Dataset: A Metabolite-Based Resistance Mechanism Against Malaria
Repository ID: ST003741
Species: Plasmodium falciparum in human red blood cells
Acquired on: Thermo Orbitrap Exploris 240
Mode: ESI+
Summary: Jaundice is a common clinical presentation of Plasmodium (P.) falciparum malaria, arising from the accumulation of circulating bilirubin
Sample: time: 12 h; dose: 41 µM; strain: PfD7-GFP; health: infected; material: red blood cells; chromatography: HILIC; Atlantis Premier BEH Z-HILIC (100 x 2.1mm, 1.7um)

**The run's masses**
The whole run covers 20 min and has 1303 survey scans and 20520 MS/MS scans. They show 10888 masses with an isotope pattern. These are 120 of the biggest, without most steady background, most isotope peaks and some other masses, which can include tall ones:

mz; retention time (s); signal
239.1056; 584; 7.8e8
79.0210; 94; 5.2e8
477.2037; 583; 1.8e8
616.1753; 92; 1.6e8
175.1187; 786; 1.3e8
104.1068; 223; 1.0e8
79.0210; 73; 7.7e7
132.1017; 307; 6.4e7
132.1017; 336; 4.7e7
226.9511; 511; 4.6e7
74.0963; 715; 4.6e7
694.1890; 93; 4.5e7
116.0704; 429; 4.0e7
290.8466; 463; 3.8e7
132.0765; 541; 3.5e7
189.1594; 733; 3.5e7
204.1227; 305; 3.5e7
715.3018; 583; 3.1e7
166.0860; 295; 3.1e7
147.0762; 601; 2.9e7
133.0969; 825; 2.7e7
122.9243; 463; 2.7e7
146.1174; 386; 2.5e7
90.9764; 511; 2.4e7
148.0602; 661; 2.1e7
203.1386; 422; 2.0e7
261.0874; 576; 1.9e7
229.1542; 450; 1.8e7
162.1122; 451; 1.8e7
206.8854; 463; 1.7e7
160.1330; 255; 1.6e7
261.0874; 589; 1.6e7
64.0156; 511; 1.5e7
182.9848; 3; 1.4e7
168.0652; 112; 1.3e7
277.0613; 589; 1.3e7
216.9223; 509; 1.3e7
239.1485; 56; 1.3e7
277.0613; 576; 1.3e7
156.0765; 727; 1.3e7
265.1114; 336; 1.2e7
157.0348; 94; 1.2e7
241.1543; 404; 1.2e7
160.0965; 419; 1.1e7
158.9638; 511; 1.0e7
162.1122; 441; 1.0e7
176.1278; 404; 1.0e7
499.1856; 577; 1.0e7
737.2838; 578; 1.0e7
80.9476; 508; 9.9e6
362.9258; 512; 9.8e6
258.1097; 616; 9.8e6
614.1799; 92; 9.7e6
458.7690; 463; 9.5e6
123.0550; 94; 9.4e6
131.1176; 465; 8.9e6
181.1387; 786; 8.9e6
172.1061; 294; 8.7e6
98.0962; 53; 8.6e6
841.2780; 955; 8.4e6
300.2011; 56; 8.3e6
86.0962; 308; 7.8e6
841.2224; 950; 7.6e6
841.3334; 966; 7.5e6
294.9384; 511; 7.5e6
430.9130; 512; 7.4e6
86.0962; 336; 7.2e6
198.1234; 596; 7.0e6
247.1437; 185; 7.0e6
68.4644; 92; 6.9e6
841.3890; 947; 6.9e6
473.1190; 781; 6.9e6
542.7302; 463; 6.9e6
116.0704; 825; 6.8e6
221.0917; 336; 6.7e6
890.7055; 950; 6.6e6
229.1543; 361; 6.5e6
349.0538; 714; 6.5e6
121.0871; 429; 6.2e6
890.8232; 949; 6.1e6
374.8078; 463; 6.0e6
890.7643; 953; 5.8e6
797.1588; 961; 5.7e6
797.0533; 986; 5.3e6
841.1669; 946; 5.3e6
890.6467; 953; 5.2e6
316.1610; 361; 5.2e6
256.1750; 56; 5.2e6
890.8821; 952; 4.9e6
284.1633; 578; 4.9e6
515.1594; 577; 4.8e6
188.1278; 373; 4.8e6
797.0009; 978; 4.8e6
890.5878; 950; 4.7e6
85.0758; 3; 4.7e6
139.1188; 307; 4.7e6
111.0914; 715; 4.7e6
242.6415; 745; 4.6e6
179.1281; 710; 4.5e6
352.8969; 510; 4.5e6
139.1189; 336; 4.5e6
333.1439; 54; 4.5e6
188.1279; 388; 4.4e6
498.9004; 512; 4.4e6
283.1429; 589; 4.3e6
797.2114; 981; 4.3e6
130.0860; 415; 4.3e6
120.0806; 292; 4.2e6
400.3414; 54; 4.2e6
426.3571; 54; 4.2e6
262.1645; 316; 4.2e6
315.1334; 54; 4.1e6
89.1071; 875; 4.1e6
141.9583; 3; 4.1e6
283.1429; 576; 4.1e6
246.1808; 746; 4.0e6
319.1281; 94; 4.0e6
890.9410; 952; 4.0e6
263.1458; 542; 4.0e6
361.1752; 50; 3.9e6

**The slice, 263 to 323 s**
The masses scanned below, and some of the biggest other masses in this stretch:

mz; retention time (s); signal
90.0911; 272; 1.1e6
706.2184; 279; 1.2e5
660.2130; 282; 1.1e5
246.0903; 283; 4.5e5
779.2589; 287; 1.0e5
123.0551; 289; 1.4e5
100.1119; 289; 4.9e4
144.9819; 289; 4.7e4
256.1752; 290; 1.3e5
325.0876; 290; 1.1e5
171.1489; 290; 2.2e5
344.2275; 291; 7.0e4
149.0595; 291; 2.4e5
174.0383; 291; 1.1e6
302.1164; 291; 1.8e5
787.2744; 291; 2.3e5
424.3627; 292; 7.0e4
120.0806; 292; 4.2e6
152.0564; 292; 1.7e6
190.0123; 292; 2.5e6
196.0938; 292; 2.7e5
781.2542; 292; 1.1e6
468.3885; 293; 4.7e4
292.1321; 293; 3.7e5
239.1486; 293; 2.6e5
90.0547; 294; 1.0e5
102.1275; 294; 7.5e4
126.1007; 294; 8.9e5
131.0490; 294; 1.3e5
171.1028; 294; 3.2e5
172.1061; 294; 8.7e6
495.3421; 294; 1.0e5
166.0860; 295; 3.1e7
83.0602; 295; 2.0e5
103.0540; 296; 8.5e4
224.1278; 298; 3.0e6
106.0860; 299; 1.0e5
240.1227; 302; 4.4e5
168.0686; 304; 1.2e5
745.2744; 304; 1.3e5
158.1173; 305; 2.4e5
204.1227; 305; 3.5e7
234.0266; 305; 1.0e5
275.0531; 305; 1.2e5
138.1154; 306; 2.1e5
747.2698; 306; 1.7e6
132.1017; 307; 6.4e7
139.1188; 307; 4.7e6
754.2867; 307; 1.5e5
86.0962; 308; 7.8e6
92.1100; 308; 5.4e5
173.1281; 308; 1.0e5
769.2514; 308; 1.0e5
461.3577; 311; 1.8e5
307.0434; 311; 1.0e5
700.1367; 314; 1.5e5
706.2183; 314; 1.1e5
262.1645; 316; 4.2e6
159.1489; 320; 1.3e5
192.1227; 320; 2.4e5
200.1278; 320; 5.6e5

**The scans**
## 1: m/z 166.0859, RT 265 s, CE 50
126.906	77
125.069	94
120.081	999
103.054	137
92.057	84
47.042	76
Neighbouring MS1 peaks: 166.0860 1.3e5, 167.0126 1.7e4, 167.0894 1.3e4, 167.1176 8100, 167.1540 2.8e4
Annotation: Likely formula C9H11NO2 ([M+H]+, ion C9H12NO2+).
Assigned peaks:
  103.054 C8H7+
  120.081 C8H10N+
Possible structures for C9H11NO2 [M+H]+ (probability):
  Phenylalanine, NC(Cc1ccccc1)C(=O)O 0.34
  other 0.66

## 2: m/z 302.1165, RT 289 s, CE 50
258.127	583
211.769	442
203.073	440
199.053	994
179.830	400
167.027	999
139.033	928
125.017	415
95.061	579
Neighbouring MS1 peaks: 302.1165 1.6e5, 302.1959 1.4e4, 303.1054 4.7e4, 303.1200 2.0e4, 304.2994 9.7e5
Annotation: Likely formula C12H19N3O4S ([M+H]+, ion C12H20N3O4S+). Likely class: Carboxylic acids and derivatives.
Assigned peaks:
  95.061 C5H7N2+
  125.017 C5H5N2S+
  139.033 C6H7N2S+
  167.027 C7H7N2OS+
  199.053 C8H11N2O2S+
  203.073 C9H15O3S+
  258.127 C11H20N3O2S+
Possible structures for C12H19N3O4S [M+H]+ (probability):
  COC(=O)CSc1ncc(CC(C(=O)[O-])[N+](C)(C)C)[nH]1 (in silico) 0.20
  other 0.80

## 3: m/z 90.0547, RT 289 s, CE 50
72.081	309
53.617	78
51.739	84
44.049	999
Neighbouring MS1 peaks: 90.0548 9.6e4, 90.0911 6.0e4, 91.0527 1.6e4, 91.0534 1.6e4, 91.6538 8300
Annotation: [M+H]+ of C3H7NO2; best candidate, uncertain: Alanine, CC(N)C(=O)O. Likely class: Carboxylic acids and derivatives.
Assigned peaks:
  44.049 C2H6N+
Possible structures for C3H7NO2 [M+H]+ (probability):
  Alanine, CC(N)C(=O)O 0.51
  Sarcosine, CNCC(=O)O 0.13
  other 0.36

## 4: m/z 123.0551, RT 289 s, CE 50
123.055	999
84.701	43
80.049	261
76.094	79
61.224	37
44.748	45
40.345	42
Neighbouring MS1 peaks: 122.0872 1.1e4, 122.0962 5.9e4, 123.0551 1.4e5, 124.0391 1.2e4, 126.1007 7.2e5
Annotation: Likely formula C6H6N2O ([M+H]+, ion C6H7N2O+). This scan alone may not settle the call.
Assigned peaks:
  80.049 C5H6N+
  123.055 C6H7N2O+ (precursor)
Possible structures for C6H6N2O [M+H]+ (probability):
  Nicotinamide, NC(=O)c1cccnc1 0.39
  Isonicotinamide, NC(=O)c1ccncc1 0.07
  4H-pyrrolo[1,2-e][1,2,5]oxadiazine, C1=NOc2cccn2C1 0.04
  other 0.50

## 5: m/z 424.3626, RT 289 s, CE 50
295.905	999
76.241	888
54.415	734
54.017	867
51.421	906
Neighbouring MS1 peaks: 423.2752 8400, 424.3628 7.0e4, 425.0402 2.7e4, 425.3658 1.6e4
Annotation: Ion formula probably C22H50NO6+. This scan alone may not settle the call. Some main peaks are unassigned, so the spectrum may be mixed.

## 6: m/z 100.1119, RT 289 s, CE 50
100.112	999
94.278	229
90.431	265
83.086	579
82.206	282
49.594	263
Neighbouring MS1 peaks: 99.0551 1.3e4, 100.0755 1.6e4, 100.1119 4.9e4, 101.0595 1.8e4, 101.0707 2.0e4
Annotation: The ion is C6H14N+. This scan alone may not settle the call.

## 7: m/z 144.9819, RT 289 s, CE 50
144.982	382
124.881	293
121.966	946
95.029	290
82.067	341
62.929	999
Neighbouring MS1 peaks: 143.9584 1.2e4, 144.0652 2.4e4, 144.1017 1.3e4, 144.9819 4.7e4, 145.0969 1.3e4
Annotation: Reads as inorganic or metal-containing ion.

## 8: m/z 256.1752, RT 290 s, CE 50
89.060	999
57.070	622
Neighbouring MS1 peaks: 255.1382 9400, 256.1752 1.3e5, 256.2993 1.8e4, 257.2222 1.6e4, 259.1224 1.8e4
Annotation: Ion formula probably C10H26NO6+. This scan alone may not settle the call.
Assigned peaks:
  57.070 C4H9+
  89.060 C4H9O2+

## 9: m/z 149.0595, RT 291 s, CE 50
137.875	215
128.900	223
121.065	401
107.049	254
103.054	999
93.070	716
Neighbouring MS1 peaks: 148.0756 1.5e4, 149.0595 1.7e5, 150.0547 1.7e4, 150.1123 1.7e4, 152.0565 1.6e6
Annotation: Likely formula C9H8O2 ([M+H]+, ion C9H9O2+).
Assigned peaks:
  93.070 C7H9+
  103.054 C8H7+
  107.049 C7H7O+
  121.065 C8H9O+

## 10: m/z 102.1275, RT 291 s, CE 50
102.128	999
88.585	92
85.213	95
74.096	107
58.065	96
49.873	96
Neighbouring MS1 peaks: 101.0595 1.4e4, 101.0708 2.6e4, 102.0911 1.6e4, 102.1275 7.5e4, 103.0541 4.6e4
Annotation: Likely formula C6H15N ([M+H]+, ion C6H16N+).

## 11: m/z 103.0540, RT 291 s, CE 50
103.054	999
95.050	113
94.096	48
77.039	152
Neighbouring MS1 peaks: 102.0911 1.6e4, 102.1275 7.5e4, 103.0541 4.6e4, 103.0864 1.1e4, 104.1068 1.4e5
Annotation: This mass peaks at the same time as that of scan 1, which has this ion among its fragments, so it may be a piece formed before the scan. Going by this scan only: The ion is C8H7+. Possibly formed in the source.

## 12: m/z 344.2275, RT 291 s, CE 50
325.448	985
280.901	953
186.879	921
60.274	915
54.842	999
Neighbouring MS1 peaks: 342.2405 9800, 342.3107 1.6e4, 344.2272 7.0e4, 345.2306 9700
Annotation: Ion formula probably C14H34NO8+. This scan alone may not settle the call. Some main peaks are unassigned, so the spectrum may be mixed.

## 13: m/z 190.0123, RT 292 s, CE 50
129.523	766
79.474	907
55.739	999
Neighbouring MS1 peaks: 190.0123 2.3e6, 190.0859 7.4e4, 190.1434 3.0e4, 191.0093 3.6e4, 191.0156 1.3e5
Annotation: The ion is C5H5KN5O+. Another ion of the same compound would help confirm this. Some main peaks are unassigned, so the spectrum may be mixed.

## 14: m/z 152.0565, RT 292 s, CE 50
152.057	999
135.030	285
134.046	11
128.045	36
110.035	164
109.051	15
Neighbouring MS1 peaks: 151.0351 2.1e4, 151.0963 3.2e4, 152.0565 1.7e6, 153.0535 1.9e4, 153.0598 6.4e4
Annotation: Comes out with scan 13, and the two masses fit one molecule, C5H5N5O, as [M+K]+ there and [M+H]+ here. Level 2: guanine | C5H5N5O | [M+H]+ | Nc1nc(O)c2[nH]cnc2n1 Regioisomers cannot be ruled out by MS2. (Organoheterocyclic compounds / Imidazopyrimidines).
Assigned peaks:
  109.051 C4H5N4+
  110.035 C4H4N3O+
  134.046 C5H4N5+
  135.030 C5H3N4O+
  152.057 C5H6N5O+ (precursor)

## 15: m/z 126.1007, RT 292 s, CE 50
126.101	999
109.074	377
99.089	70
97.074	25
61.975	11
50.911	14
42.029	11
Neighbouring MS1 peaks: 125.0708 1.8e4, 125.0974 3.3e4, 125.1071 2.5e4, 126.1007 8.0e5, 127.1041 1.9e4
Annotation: Mass differences fit NH3 to 109.074, HCN to 99.089. No confident formula. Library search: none.

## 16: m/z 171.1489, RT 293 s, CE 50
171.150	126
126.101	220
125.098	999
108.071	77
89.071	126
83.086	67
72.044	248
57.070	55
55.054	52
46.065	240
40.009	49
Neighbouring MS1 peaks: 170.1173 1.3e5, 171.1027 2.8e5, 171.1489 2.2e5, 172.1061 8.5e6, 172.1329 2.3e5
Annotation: Likely formula C9H18N2O ([M+H]+, ion C9H19N2O+). The spectrum may be mixed.

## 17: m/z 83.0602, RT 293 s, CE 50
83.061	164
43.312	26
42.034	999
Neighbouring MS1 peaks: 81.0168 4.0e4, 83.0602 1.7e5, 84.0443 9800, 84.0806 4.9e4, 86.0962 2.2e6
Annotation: The ion is C4H7N2+. This scan alone may not settle the call.
Assigned peaks:
  42.034 C2H4N+
  83.061 C4H7N2+ (precursor)

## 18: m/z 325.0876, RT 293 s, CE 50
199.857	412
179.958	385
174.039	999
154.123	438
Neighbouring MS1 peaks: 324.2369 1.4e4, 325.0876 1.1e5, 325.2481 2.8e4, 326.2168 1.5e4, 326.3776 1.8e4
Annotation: The ion is C10H10N10NaO2+. Another ion of the same compound would help confirm this. Some main peaks are unassigned, so the spectrum may be mixed.

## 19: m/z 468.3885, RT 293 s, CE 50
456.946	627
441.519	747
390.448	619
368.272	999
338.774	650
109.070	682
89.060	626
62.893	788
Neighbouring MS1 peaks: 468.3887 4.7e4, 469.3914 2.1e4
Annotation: Ion formula probably C24H54NO7+. This scan alone may not settle the call. Some main peaks are unassigned, so the spectrum may be mixed.

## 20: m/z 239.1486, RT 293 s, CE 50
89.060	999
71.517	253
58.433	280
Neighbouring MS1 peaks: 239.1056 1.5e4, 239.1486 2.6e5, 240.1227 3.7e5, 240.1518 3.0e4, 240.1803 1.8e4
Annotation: [M+H]+ of C10H22O6; best candidate, uncertain: pentaethylene glycol, OCCOCCOCCOCCOCCO. This scan alone may not settle the call.
Assigned peaks:
  89.060 C4H9O2+
Possible structures for C10H22O6 [M+H]+ (probability):
  pentaethylene glycol, OCCOCCOCCOCCOCCO 0.61
  other 0.39

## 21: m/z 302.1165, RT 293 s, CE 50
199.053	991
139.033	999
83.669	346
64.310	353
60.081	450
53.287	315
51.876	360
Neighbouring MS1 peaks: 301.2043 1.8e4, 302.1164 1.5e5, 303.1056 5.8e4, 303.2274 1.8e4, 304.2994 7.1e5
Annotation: Ion formula probably C12H20N3O4S+.
Assigned peaks:
  60.081 C3H10N+
  139.033 C6H7N2S+
  199.053 C8H11N2O2S+

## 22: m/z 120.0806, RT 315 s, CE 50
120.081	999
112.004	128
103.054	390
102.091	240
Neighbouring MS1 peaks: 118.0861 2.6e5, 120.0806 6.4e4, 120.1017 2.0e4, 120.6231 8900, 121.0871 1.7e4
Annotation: This mass peaks at the same time as that of scan 1, whose fragments include this mass, so it may be a piece broken off in the ion source. Without that clue: The ion is C8H10N+.
Assigned peaks:
  103.054 C8H7+
  120.081 C8H10N+ (precursor)

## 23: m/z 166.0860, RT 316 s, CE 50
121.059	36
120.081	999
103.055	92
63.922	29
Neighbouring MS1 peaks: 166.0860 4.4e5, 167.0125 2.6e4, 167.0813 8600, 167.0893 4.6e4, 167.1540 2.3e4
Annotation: Likely formula C9H11NO2 ([M+H]+, ion C9H12NO2+).
Assigned peaks:
  103.055 C8H7+
  120.081 C8H10N+
Possible structures for C9H11NO2 [M+H]+ (probability):
  Phenylalanine, NC(Cc1ccccc1)C(=O)O 0.37
  Atrolactamide, CC(O)(C(N)=O)c1ccccc1 0.04
  other 0.59

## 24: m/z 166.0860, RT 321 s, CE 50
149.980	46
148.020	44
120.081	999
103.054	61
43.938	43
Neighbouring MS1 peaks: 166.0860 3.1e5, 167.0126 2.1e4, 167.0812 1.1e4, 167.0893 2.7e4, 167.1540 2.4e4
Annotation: Likely formula C9H11NO2 ([M+H]+, ion C9H12NO2+).
Assigned peaks:
  103.054 C8H7+
  120.081 C8H10N+
Possible structures for C9H11NO2 [M+H]+ (probability):
  Phenylalanine, NC(Cc1ccccc1)C(=O)O 0.43
  other 0.57

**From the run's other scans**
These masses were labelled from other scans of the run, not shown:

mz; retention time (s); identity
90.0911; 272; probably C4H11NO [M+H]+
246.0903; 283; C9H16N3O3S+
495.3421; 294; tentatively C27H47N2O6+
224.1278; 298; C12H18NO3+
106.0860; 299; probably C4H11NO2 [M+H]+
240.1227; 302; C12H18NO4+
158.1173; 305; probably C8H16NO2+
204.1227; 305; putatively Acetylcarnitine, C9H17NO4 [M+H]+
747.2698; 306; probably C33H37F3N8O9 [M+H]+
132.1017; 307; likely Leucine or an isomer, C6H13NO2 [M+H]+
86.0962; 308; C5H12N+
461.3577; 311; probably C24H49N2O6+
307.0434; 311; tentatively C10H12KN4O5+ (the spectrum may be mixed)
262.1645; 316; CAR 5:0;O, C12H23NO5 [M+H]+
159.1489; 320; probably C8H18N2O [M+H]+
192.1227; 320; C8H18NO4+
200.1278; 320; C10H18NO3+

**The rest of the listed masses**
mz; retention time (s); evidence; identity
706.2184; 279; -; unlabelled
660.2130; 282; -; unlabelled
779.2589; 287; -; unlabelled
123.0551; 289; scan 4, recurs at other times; probably C6H6N2O [M+H]+ (perhaps background, or a peak's tail)
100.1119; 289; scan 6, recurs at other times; probably C6H14N+ (perhaps background, or a peak's tail)
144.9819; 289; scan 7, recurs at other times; probably an inorganic or metal-containing ion (perhaps background, or a peak's tail)
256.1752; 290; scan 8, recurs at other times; tentatively C10H26NO6+ (perhaps background, or a peak's tail)
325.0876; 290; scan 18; probably C10H10N10NaO2+ (the spectrum may be mixed)
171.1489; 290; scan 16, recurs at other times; probably C9H18N2O [M+H]+ (the spectrum may be mixed) (perhaps background, or a peak's tail)
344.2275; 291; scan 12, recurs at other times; tentatively C14H34NO8+ (the spectrum may be mixed) (perhaps background, or a peak's tail)
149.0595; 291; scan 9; probably C9H8O2 [M+H]+
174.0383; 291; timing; probably [M+Na]+ of the molecule that gives 152.0564 (putatively guanine)
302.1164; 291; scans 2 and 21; probably C12H19N3O4S [M+H]+
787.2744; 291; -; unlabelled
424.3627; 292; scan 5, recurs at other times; tentatively C22H50NO6+ (the spectrum may be mixed) (perhaps background, or a peak's tail)
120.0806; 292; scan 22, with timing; C8H10N+, probably an in-source fragment of the molecule that gives 166.0860 (C9H11NO2)
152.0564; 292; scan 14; putatively guanine, C5H5N5O [M+H]+
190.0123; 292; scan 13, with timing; probably [M+K]+ of the molecule that gives 152.0564 (putatively guanine)
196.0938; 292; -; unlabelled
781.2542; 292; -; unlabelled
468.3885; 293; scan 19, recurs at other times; tentatively C24H54NO7+ (the spectrum may be mixed) (perhaps background, or a peak's tail)
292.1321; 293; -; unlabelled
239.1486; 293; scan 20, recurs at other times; tentatively pentaethylene glycol, C10H22O6 [M+H]+, usually a lab contaminant (perhaps background, or a peak's tail)
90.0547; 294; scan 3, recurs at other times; tentatively Alanine, C3H7NO2 [M+H]+ (perhaps background, or a peak's tail)
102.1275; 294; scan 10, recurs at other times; probably C6H15N [M+H]+ (perhaps background, or a peak's tail)
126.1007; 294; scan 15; unlabelled
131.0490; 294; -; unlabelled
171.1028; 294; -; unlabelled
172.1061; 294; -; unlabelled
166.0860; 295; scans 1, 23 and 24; probably C9H11NO2 [M+H]+
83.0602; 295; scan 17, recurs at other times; probably C4H7N2+ (perhaps background, or a peak's tail)
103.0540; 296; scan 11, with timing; C8H7+, probably an in-source fragment of the molecule that gives 166.0860 (C9H11NO2)
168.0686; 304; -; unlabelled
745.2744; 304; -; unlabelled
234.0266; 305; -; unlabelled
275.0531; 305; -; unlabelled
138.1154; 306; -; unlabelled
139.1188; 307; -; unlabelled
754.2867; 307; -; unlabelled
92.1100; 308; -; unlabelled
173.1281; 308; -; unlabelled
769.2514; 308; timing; probably [M+Na]+ of the molecule that gives 747.2698 (C33H37F3N8O9)
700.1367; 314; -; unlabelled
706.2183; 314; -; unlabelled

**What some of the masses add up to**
- At 292 s, 3 masses probably come from one molecule, putatively guanine (C5H5N5O): 152.0564 [M+H]+, 174.0383 [M+Na]+ and 190.0123 [M+K]+.
- At 295 s, 3 masses probably come from one molecule, C9H11NO2: 166.0860 [M+H]+, 103.0540 fragment and 120.0806 fragment.
- At 306 s, 2 masses probably come from one molecule, C33H37F3N8O9: 747.2698 [M+H]+ and 769.2514 [M+Na]+.